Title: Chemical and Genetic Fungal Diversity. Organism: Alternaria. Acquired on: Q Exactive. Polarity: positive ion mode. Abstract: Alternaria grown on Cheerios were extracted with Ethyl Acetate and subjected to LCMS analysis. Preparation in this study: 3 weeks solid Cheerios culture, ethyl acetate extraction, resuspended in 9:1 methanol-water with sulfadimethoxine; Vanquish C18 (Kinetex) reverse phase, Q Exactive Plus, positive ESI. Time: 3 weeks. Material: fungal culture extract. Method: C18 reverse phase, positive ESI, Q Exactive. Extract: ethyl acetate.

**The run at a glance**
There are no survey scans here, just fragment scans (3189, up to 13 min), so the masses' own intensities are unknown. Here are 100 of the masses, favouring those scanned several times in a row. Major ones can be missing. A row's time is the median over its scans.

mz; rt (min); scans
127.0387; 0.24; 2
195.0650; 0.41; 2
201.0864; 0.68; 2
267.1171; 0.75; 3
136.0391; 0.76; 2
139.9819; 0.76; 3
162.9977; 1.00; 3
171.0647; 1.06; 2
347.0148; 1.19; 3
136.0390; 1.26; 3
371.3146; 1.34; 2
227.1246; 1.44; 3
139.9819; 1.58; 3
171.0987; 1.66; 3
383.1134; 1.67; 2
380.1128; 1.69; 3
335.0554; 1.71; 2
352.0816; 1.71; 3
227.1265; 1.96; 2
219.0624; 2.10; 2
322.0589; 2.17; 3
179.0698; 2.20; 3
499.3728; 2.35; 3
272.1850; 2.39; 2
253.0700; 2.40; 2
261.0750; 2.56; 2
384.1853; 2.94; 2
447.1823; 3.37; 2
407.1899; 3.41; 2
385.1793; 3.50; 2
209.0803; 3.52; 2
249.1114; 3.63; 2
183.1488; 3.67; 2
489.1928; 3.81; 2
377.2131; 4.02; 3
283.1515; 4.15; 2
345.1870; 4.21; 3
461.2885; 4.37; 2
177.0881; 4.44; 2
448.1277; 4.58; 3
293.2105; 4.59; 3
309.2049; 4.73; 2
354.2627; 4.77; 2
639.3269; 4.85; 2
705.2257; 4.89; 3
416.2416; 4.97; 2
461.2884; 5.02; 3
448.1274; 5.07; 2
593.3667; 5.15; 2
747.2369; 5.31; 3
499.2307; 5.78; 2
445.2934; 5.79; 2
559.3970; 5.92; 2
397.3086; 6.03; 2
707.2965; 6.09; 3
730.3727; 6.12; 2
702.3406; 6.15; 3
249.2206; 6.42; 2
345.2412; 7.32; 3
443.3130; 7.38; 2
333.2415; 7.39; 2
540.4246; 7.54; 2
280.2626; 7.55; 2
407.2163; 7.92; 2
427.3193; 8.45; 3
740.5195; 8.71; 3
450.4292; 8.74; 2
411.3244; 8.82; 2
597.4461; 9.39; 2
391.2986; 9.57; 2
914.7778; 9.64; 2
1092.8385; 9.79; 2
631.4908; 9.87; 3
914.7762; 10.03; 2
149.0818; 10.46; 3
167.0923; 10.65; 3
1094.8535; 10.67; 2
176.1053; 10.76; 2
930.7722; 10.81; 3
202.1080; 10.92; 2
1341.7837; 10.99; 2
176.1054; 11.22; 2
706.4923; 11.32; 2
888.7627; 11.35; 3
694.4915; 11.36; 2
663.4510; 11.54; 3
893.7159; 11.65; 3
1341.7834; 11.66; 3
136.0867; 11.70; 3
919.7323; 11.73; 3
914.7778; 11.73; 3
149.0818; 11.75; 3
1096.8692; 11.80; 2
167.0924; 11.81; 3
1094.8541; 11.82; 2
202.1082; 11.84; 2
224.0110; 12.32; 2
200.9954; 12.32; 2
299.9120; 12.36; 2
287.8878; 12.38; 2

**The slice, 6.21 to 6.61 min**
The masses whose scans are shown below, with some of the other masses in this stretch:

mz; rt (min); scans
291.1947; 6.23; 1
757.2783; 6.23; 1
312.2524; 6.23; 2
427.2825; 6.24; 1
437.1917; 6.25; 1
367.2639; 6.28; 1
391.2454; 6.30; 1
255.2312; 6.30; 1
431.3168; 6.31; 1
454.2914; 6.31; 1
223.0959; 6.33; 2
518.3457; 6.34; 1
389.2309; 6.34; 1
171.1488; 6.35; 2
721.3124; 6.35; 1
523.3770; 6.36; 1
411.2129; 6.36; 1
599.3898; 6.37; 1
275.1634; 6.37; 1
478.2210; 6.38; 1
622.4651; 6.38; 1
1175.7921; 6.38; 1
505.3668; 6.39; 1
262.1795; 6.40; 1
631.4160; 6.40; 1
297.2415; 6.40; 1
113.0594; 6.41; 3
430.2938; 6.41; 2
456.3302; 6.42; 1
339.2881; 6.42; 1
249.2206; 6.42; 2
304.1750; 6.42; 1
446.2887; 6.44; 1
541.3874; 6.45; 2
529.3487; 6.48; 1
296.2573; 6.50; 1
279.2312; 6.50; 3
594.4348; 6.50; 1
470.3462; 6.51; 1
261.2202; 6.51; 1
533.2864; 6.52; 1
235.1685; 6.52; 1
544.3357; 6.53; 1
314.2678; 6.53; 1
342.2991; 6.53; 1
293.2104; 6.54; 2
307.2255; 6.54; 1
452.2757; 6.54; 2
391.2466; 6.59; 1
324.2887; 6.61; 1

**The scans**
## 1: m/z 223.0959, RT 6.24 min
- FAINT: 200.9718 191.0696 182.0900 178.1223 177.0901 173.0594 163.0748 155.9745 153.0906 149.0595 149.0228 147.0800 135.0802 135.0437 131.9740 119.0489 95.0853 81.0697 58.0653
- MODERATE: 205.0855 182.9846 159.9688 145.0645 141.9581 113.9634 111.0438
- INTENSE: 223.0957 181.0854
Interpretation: The ion is C12H15O4+.
Peaks: 223.0957 precursor | 205.0855 C12H13O3+ (H2O lost) | 191.0696 C11H11O3+ (CH4O lost) | 181.0854 C10H13O3+ (C2H2O lost) | 177.0901 C11H13O2+ (CH2O2 lost) | 173.0594 C11H9O2+ | 163.0748 C10H11O2+ (C2H4O2 lost) | 153.0906 C9H13O2+ (C3H2O2 lost) | 149.0595 C9H9O2+ (C3H6O2 lost) | 149.0228 C8H5O3+ (C4H10O lost) | 147.0800 C10H11O+ (C2H4O3 lost) | 145.0645 C10H9O+ (C2H6O3 lost) | 135.0802 C9H11O+ (C3H4O3 lost) | 135.0437 C8H7O2+ (C4H8O2 lost) | 119.0489 C8H7O+ (C4H8O3 lost) | 111.0438 C6H7O2+ (C6H8O2 lost) | 95.0853 C7H11+ (C5H4O4 lost) | 81.0697 C6H9+ (C6H6O4 lost)

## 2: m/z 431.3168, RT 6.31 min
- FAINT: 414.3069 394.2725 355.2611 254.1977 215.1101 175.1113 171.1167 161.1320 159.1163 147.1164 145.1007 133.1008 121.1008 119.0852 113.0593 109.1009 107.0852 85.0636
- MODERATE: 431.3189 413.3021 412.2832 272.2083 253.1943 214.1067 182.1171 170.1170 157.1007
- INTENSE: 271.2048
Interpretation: C27H43O4+; most likely C27H42O4 as [M+H]+. No structure assigned. Likely class: Steroids and steroid derivatives.
Peaks: 431.3189 precursor | 355.2611 C24H35O2+ (C3H8O2 lost) | 271.2048 C19H27O+ (C8H16O3 lost) | 253.1943 C19H25+ (C8H18O4 lost) | 175.1113 C12H15O+ | 171.1167 C13H15+ | 161.1320 C12H17+ | 159.1163 C12H15+ | 157.1007 C12H13+ | 147.1164 C11H15+ | 145.1007 C11H13+ | 133.1008 C10H13+ | 121.1008 C9H13+ | 119.0852 C9H11+ | 113.0593 C6H9O2+ | 109.1009 C8H13+ | 107.0852 C8H11+ | 85.0636 C5H9O+

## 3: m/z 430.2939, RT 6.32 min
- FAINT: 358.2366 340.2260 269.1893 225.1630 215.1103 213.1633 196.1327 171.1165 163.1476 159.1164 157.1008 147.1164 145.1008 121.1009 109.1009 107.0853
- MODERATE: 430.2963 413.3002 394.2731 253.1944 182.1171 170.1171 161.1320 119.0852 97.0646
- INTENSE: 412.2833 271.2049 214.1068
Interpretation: [M+H]+ of C26H39NO4; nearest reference C1C(C)CC2C=CC(C3(C)OC3C)C(C(=O)c3c(O)c(C(C)CC)n(C)c3O)C2C1C, or a close isomer.
Peaks: 430.2963 precursor | 412.2833 C26H38NO3+ (H2O lost) | 394.2731 C26H36NO2+ (2 H2O lost) | 358.2366 C22H32NO3+ (C4H8O lost) | 340.2260 C22H30NO2+ (C4H10O2 lost) | 225.1630 C17H21+ | 214.1068 C10H16NO4+ | 213.1633 C16H21+ | 196.1327 C11H18NO2+ | 182.1171 C10H16NO2+ | 171.1165 C13H15+ | 170.1171 C9H16NO2+ | 163.1476 C12H19+ | 161.1320 C12H17+ | 159.1164 C12H15+ | 147.1164 C11H15+ | 145.1008 C11H13+ | 121.1009 C9H13+ | 119.0852 C9H11+ | 109.1009 C8H13+ | 107.0853 C8H11+ | 97.0646 C6H9O+

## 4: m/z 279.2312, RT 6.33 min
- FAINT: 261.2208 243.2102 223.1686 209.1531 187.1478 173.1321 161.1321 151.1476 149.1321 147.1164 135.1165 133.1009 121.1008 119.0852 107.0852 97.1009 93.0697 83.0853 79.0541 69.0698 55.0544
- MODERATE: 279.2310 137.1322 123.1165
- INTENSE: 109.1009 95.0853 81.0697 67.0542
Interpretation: The ion is C18H31O2+. Likely class: Fatty Acyls.
Peaks: 279.2310 precursor | 261.2208 C18H29O+ (H2O lost) | 243.2102 C18H27+ (2 H2O lost) | 149.1321 C11H17+ (C7H14O2 lost) | 147.1164 C11H15+ (C7H16O2 lost) | 137.1322 C10H17+ (C8H14O2 lost) | 135.1165 C10H15+ (C8H16O2 lost) | 133.1009 C10H13+ (C8H18O2 lost) | 123.1165 C9H15+ (C9H16O2 lost) | 121.1008 C9H13+ (C9H18O2 lost) | 119.0852 C9H11+ (C9H20O2 lost) | 109.1009 C8H13+ (C10H18O2 lost) | 107.0852 C8H11+ (C10H20O2 lost) | 97.1009 C7H13+ (C11H18O2 lost) | 95.0853 C7H11+ (C11H20O2 lost) | 93.0697 C7H9+ (C11H22O2 lost) | 83.0853 C6H11+ (C12H20O2 lost) | 81.0697 C6H9+ (C12H22O2 lost) | 79.0541 C6H7+ | 69.0698 C5H9+ | 67.0542 C5H7+ | 55.0544 C4H7+

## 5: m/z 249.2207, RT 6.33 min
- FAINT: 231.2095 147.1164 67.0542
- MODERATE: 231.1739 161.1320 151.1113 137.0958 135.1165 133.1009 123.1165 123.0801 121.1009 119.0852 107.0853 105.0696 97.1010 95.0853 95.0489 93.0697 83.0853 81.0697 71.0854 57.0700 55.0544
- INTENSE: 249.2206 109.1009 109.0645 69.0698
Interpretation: The ion is C17H29O+.
Peaks: 249.2206 precursor | 231.2095 C17H27+ (H2O lost) | 161.1320 C12H17+ (C5H12O lost) | 151.1113 C10H15O+ (C7H14 lost) | 147.1164 C11H15+ (C6H14O lost) | 137.0958 C9H13O+ (C8H16 lost) | 135.1165 C10H15+ (C7H14O lost) | 133.1009 C10H13+ (C7H16O lost) | 123.1165 C9H15+ (C8H14O lost) | 123.0801 C8H11O+ (C9H18 lost) | 121.1009 C9H13+ (C8H16O lost) | 119.0852 C9H11+ (C8H18O lost) | 109.1009 C8H13+ (C9H16O lost) | 109.0645 C7H9O+ (C10H20 lost) | 107.0853 C8H11+ (C9H18O lost) | 105.0696 C8H9+ (C9H20O lost) | 97.1010 C7H13+ (C10H16O lost) | 95.0853 C7H11+ (C10H18O lost) | 95.0489 C6H7O+ (C11H22 lost) | 93.0697 C7H9+ (C10H20O lost) | 83.0853 C6H11+ (C11H18O lost) | 81.0697 C6H9+ (C11H20O lost) | 71.0854 C5H11+ (C12H18O lost) | 69.0698 C5H9+ (C12H20O lost) | 67.0542 C5H7+ (C12H22O lost) | 57.0700 C4H9+ (C13H20O lost) | 55.0544 C4H7+ (C13H22O lost)

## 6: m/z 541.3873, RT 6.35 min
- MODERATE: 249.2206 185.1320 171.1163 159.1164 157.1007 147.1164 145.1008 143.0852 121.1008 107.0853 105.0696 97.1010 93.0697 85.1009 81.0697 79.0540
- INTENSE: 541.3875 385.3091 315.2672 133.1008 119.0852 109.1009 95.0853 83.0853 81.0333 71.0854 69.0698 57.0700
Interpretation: The ion is C34H53O5+.
Peaks: 541.3875 precursor | 385.3091 C26H41O2+ (C8H12O3 lost) | 315.2672 C22H35O+ | 249.2206 C17H29O+ | 185.1320 C14H17+ | 171.1163 C13H15+ | 159.1164 C12H15+ | 157.1007 C12H13+ | 147.1164 C11H15+ | 145.1008 C11H13+ | 143.0852 C11H11+ | 133.1008 C10H13+ | 121.1008 C9H13+ | 119.0852 C9H11+ | 109.1009 C8H13+ | 107.0853 C8H11+ | 105.0696 C8H9+ | 97.1010 C7H13+ | 95.0853 C7H11+ | 93.0697 C7H9+ | 85.1009 C6H13+ | 83.0853 C6H11+ | 81.0697 C6H9+ | 81.0333 C5H5O+ | 79.0540 C6H7+ | 71.0854 C5H11+ | 69.0698 C5H9+ | 57.0700 C4H9+

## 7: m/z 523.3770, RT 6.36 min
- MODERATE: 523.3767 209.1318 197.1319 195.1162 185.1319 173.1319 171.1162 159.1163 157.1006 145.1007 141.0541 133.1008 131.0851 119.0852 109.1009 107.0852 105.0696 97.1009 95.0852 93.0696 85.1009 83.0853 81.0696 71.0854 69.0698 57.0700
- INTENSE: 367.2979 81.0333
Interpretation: The ion is C34H51O4+. Likely class: Prenol lipids.
Peaks: 523.3767 precursor | 367.2979 C26H39O+ (C8H12O3 lost) | 209.1318 C16H17+ | 197.1319 C15H17+ | 195.1162 C15H15+ | 185.1319 C14H17+ | 173.1319 C13H17+ | 171.1162 C13H15+ | 159.1163 C12H15+ | 157.1006 C12H13+ | 145.1007 C11H13+ | 141.0541 C7H9O3+ | 133.1008 C10H13+ | 131.0851 C10H11+ | 119.0852 C9H11+ | 109.1009 C8H13+ | 107.0852 C8H11+ | 105.0696 C8H9+ | 97.1009 C7H13+ | 95.0852 C7H11+ | 93.0696 C7H9+ | 85.1009 C6H13+ | 83.0853 C6H11+ | 81.0696 C6H9+ | 81.0333 C5H5O+ | 71.0854 C5H11+ | 69.0698 C5H9+ | 57.0700 C4H9+

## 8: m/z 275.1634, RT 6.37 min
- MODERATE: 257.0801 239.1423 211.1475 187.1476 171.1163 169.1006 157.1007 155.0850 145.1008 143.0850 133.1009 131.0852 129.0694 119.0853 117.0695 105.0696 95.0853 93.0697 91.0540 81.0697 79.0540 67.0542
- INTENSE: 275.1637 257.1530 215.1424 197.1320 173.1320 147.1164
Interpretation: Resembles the [M+H-H2O]+ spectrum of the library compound (COC(=O)C1(C)CCCC2(C)C3CCC4CC3(CCC12)CC4C(=O)O, m/z 331.2268); the precursor differs by -C4H8. That gives C17H23O3+. The link is tentative.
Peaks: 275.1637 precursor | 257.1530 C17H21O2+ (H2O lost) | 215.1424 C15H19O+ (C2H4O2 lost) | 211.1475 C16H19+ (CH2O2 + H2O lost) | 197.1320 C15H17+ (C2H6O3 lost) | 187.1476 C14H19+ (C3H4O3 lost) | 173.1320 C13H17+ (C4H6O3 lost) | 171.1163 C13H15+ (C4H8O3 lost) | 169.1006 C13H13+ (C4H10O3 lost) | 157.1007 C12H13+ (C5H10O3 lost) | 155.0850 C12H11+ (C5H12O3 lost) | 147.1164 C11H15+ (C6H8O3 lost) | 145.1008 C11H13+ (C6H10O3 lost) | 143.0850 C11H11+ (C6H12O3 lost) | 133.1009 C10H13+ (C7H10O3 lost) | 131.0852 C10H11+ (C7H12O3 lost) | 129.0694 C10H9+ (C7H14O3 lost) | 119.0853 C9H11+ (C8H12O3 lost) | 117.0695 C9H9+ (C8H14O3 lost) | 105.0696 C8H9+ (C9H14O3 lost) | 95.0853 C7H11+ (C10H12O3 lost) | 93.0697 C7H9+ (C10H14O3 lost) | 91.0540 C7H7+ (C10H16O3 lost) | 81.0697 C6H9+ (C11H14O3 lost) | 79.0540 C6H7+ (C11H16O3 lost) | 67.0542 C5H7+

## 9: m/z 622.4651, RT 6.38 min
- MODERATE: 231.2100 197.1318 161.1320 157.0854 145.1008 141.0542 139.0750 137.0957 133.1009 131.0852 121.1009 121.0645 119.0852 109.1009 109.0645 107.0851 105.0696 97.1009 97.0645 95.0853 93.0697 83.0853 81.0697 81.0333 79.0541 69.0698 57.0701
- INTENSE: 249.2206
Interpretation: Ion formula probably C36H64NO7+.
Peaks: 249.2206 C17H29O+ | 231.2100 C17H27+ | 197.1318 C15H17+ | 161.1320 C12H17+ | 157.0854 C8H13O3+ | 145.1008 C11H13+ | 141.0542 C7H9O3+ | 139.0750 C8H11O2+ | 137.0957 C9H13O+ | 133.1009 C10H13+ | 131.0852 C10H11+ | 121.1009 C9H13+ | 121.0645 C8H9O+ | 119.0852 C9H11+ | 109.1009 C8H13+ | 109.0645 C7H9O+ | 107.0851 C8H11+ | 105.0696 C8H9+ | 97.1009 C7H13+ | 97.0645 C6H9O+ | 95.0853 C7H11+ | 93.0697 C7H9+ | 83.0853 C6H11+ | 81.0697 C6H9+ | 81.0333 C5H5O+ | 79.0541 C6H7+ | 69.0698 C5H9+ | 57.0701 C4H9+

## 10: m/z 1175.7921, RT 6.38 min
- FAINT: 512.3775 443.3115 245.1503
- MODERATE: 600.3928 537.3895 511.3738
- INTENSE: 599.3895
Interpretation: Ion formula probably C62H117N2O14P2+. Another ion of the same compound would help confirm this. Much of the strong signal is not assigned to this ion.

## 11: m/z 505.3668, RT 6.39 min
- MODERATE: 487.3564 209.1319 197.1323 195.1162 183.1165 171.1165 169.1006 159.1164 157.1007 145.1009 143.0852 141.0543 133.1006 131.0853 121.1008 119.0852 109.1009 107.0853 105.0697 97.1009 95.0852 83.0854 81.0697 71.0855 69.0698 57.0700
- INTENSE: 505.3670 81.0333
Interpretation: Ion formula probably C34H49O3+.
Peaks: 505.3670 precursor | 487.3564 C34H47O2+ (H2O lost) | 209.1319 C16H17+ | 197.1323 C15H17+ | 195.1162 C15H15+ | 183.1165 C14H15+ | 171.1165 C13H15+ | 169.1006 C13H13+ | 159.1164 C12H15+ | 157.1007 C12H13+ | 145.1009 C11H13+ | 143.0852 C11H11+ | 141.0543 C7H9O3+ | 133.1006 C10H13+ | 131.0853 C10H11+ | 121.1008 C9H13+ | 119.0852 C9H11+ | 109.1009 C8H13+ | 107.0853 C8H11+ | 105.0697 C8H9+ | 97.1009 C7H13+ | 95.0852 C7H11+ | 83.0854 C6H11+ | 81.0697 C6H9+ | 81.0333 C5H5O+ | 71.0855 C5H11+ | 69.0698 C5H9+ | 57.0700 C4H9+

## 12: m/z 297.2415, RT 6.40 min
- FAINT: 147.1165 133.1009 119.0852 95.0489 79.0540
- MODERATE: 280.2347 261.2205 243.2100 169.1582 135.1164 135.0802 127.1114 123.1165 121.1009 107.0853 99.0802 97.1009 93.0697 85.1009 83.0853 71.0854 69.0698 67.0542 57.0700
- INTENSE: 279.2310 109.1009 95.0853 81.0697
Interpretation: The ion is C18H33O3+.
Peaks: 279.2310 C18H31O2+ (H2O lost) | 261.2205 C18H29O+ (2 H2O lost) | 243.2100 C18H27+ (3 H2O lost) | 169.1582 C11H21O+ (C7H12O2 lost) | 147.1165 C11H15+ | 135.1164 C10H15+ (C8H18O3 lost) | 135.0802 C9H11O+ | 133.1009 C10H13+ | 127.1114 C8H15O+ (C10H18O2 lost) | 123.1165 C9H15+ (C9H18O3 lost) | 121.1009 C9H13+ (C9H20O3 lost) | 119.0852 C9H11+ | 109.1009 C8H13+ (C10H20O3 lost) | 107.0853 C8H11+ (C10H22O3 lost) | 99.0802 C6H11O+ (C12H22O2 lost) | 97.1009 C7H13+ | 95.0853 C7H11+ | 95.0489 C6H7O+ | 93.0697 C7H9+ | 85.1009 C6H13+ | 83.0853 C6H11+ | 81.0697 C6H9+ | 79.0540 C6H7+ | 71.0854 C5H11+ | 69.0698 C5H9+ | 67.0542 C5H7+ | 57.0700 C4H9+

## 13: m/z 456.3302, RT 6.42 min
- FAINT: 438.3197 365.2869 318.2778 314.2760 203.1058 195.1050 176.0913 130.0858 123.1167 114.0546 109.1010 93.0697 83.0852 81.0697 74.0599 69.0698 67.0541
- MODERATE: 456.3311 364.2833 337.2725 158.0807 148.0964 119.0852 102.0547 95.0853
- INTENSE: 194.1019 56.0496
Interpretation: C25H46NO6+; most likely C25H45NO6 as [M+H]+. No structure assigned.
Peaks: 456.3311 precursor | 438.3197 C25H44NO5+ (H2O lost) | 364.2833 C22H38NO3+ (C3H8O3 lost) | 337.2725 C21H37O3+ (C4H9NO3 lost) | 318.2778 C21H36NO+ (C4H10O5 lost) | 203.1058 C13H15O2+ | 194.1019 C7H16NO5+ | 176.0913 C7H14NO4+ | 158.0807 C7H12NO3+ | 148.0964 C6H14NO3+ | 130.0858 C6H12NO2+ | 119.0852 C9H11+ | 114.0546 C5H8NO2+ | 109.1010 C8H13+ | 102.0547 C4H8NO2+ | 95.0853 C7H11+ | 83.0852 C6H11+ | 81.0697 C6H9+ | 74.0599 C3H8NO+ | 69.0698 C5H9+ | 67.0541 C5H7+ | 56.0496 C3H6N+

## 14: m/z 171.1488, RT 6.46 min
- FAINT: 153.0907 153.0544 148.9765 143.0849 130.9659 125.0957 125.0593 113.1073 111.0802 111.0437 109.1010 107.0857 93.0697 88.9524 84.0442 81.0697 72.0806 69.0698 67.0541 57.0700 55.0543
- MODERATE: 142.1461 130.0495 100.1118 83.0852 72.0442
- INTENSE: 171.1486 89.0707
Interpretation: C9H19N2O+; most likely C9H18N2O as [M+H]+. No structure assigned.
Chance of each structure for C9H18N2O [M+H]+: 3-Cyclohexyl-1,1-dimethylurea, CN(C)C(=O)NC1CCCCC1, p=14% | none of these, p=86%
Peaks: 171.1486 precursor | 125.0957 C8H13O+ (CH6N2 lost) | 113.1073 C6H13N2+ (C3H6O lost) | 111.0802 C7H11O+ (C2H8N2 lost) | 109.1010 C8H13+ (CH6N2O lost) | 107.0857 C8H11+ | 100.1118 C6H14N+ (C3H5NO lost) | 93.0697 C7H9+ | 89.0707 C3H9N2O+ (C6H10 lost) | 84.0442 C4H6NO+ (C5H13N lost) | 83.0852 C6H11+ (C3H8N2O lost) | 81.0697 C6H9+ (C3H10N2O lost) | 72.0806 C4H10N+ (C5H9NO lost) | 72.0442 C3H6NO+ (C6H13N lost) | 69.0698 C5H9+ (C4H10N2O lost) | 67.0541 C5H7+ (C4H12N2O lost) | 57.0700 C4H9+ (C5H10N2O lost) | 55.0543 C4H7+ (C5H12N2O lost)

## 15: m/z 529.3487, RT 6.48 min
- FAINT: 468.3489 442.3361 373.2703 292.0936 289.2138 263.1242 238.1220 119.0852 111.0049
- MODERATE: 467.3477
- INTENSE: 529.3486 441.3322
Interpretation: Ion formula probably C30H50NaO6+.
Peaks: 529.3486 precursor | 467.3477 C29H48NaO3+ (CH2O3 lost) | 441.3322 C27H46NaO3+ (C3H4O3 lost) | 373.2703 C22H38NaO3+ (C8H12O3 lost) | 263.1242 C13H20NaO4+ | 119.0852 C9H11+ | 111.0049 C3H4NaO3+

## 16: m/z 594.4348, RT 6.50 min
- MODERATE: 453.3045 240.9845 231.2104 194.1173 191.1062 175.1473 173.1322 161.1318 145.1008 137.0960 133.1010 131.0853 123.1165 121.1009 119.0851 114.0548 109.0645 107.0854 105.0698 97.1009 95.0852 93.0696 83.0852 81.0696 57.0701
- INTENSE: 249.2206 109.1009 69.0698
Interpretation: Ion formula probably C34H60NO7+.
Peaks: 249.2206 C17H29O+ | 231.2104 C17H27+ | 194.1173 C11H16NO2+ | 191.1062 C12H15O2+ | 175.1473 C13H19+ | 173.1322 C13H17+ | 161.1318 C12H17+ | 145.1008 C11H13+ | 137.0960 C9H13O+ | 133.1010 C10H13+ | 131.0853 C10H11+ | 123.1165 C9H15+ | 121.1009 C9H13+ | 119.0851 C9H11+ | 114.0548 C5H8NO2+ | 109.1009 C8H13+ | 109.0645 C7H9O+ | 107.0854 C8H11+ | 105.0698 C8H9+ | 97.1009 C7H13+ | 95.0852 C7H11+ | 93.0696 C7H9+ | 83.0852 C6H11+ | 81.0696 C6H9+ | 69.0698 C5H9+ | 57.0701 C4H9+

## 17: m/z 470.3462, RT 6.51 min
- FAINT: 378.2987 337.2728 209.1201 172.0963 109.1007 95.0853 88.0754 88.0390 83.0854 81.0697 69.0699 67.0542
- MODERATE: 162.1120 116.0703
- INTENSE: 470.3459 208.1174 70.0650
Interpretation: The ion is C26H48NO6+.
Peaks: 470.3459 precursor | 378.2987 C23H40NO3+ (C3H8O3 lost) | 337.2728 C21H37O3+ (C5H11NO3 lost) | 208.1174 C8H18NO5+ | 172.0963 C8H14NO3+ | 162.1120 C7H16NO3+ | 116.0703 C5H10NO2+ | 95.0853 C7H11+ | 88.0390 C3H6NO2+ | 81.0697 C6H9+ | 70.0650 C4H8N+ | 69.0699 C5H9+ | 67.0542 C5H7+

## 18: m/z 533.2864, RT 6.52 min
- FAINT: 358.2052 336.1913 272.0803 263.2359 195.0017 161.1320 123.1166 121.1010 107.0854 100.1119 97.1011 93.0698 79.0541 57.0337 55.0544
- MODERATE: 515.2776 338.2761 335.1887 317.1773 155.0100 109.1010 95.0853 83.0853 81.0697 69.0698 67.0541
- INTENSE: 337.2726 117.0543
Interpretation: Fragments with one fitting formula: 161.1320 C12H17+, 123.1166 C9H15+, 121.1010 C9H13+, 117.0543 C5H9O3+, 109.1010 C8H13+, 107.0854 C8H11+, 100.1119 C6H14N+, 97.1011 C7H13+, 95.0853 C7H11+, 93.0698 C7H9+, 83.0853 C6H11+, 81.0697 C6H9+, 79.0541 C6H7+, 69.0698 C5H9+, 67.0541 C5H7+, 57.0337 C3H5O+, 55.0544 C4H7+.

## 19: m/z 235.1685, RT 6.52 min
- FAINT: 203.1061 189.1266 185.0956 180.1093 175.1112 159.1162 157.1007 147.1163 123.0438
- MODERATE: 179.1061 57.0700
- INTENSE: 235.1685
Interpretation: Likely 3,5-Ditert-butyl-4-hydroxybenzaldehyde, CC(C)(C)c1cc(C=O)cc(C(C)(C)C)c1O (C15H22O2, [M+H]+).
Chance of each structure for C15H22O2 [M+H]+: 3,5-Ditert-butyl-4-hydroxybenzaldehyde, CC(C)(C)c1cc(C=O)cc(C(C)(C)C)c1O, p=87% | 3,5-Di-tert-butylsalicylaldehyde, CC(C)(C)c1cc(C=O)c(O)c(C(C)(C)C)c1, p=6% | none of these, p=7%
Peaks: 235.1685 precursor | 189.1266 C13H17O+ (C2H6O lost) | 179.1061 C11H15O2+ (C4H8 lost) | 175.1112 C12H15O+ (C3H8O lost) | 159.1162 C12H15+ (C3H8O2 lost) | 157.1007 C12H13+ | 57.0700 C4H9+ (C11H14O2 lost)

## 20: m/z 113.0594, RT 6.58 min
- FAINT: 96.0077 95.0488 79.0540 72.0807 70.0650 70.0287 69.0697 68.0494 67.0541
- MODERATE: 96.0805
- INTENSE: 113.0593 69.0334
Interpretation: [M+H-H2O]+ of C6H10O3; best candidate, uncertain: (Hydroxyethyl)methacrylate, C=C(C)C(=O)OCCO.
Chance of each structure for C6H10O3 [M+H-H2O]+: (Hydroxyethyl)methacrylate, C=C(C)C(=O)OCCO, p=67% | none of these, p=33%
Peaks: 113.0593 precursor | 69.0697 C5H9+ (CO2 lost) | 69.0334 C4H5O+ (C2H4O lost)

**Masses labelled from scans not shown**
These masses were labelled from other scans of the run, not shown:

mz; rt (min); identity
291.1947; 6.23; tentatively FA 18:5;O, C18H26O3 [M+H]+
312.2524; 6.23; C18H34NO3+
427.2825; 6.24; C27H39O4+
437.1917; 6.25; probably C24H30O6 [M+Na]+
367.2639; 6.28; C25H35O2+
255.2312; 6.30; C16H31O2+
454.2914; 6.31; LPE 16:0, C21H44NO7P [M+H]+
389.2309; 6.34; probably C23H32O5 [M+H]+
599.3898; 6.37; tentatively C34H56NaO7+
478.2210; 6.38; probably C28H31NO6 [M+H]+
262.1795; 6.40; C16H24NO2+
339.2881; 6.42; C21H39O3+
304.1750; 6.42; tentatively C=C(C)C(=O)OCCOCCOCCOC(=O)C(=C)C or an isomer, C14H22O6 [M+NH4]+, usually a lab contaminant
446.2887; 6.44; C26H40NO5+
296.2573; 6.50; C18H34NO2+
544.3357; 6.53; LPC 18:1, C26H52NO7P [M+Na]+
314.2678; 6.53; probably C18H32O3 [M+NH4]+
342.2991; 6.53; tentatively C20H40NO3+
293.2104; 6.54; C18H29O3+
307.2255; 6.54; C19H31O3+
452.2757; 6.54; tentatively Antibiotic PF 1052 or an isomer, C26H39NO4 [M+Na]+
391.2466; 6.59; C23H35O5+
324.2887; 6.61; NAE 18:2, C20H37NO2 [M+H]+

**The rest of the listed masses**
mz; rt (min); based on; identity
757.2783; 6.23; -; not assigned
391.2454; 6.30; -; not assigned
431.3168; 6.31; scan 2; probably C27H42O4 [M+H]+
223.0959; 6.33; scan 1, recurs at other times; C12H15O4+ (perhaps background, or a peak's tail)
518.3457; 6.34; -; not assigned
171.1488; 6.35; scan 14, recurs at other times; probably C9H18N2O [M+H]+ (perhaps background, or a peak's tail)
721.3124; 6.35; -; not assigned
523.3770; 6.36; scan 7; C34H51O4+
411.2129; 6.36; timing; probably [M+Na]+ of the molecule that gives 389.2309 (C23H32O5)
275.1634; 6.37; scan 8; C17H23O3+
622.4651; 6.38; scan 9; tentatively C36H64NO7+
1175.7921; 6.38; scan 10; tentatively C62H117N2O14P2+ (the spectrum may be mixed)
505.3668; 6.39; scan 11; tentatively C34H49O3+
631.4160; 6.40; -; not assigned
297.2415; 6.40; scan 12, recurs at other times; C18H33O3+ (perhaps background, or a peak's tail)
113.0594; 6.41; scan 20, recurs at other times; tentatively (Hydroxyethyl)methacrylate, C6H10O3 [M+H-H2O]+, usually a lab contaminant (perhaps background, or a peak's tail)
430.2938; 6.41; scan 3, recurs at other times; tentatively CCC(C)c1c(O)c(C(=O)C2C3C(C)CC(C)CC3C=CC2C2(C)OC2C)c(O)n1C or an isomer, C26H39NO4 [M+H]+ (perhaps background, or a peak's tail)
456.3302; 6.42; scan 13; probably C25H45NO6 [M+H]+
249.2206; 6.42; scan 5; C17H29O+
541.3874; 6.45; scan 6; C34H53O5+
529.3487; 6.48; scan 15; tentatively C30H50NaO6+
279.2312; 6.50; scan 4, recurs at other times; C18H31O2+ (perhaps background, or a peak's tail)
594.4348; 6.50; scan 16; tentatively C34H60NO7+
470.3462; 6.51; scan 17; C26H48NO6+
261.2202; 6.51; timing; probably [M+H-2H2O]+ of the molecule that gives 314.2678 (C18H32O3)
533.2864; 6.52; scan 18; not assigned
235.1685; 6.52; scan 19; likely 3,5-Ditert-butyl-4-hydroxybenzaldehyde, C15H22O2 [M+H]+, usually a lab contaminant

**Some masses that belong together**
- At 6.34 min, 2 masses probably come from one molecule, C23H32O5: 389.2309 [M+H]+ and 411.2129 [M+Na]+.
- At 6.53 min, 2 masses probably come from one molecule, C18H32O3: 314.2678 [M+NH4]+ and 261.2202 [M+H-2H2O]+.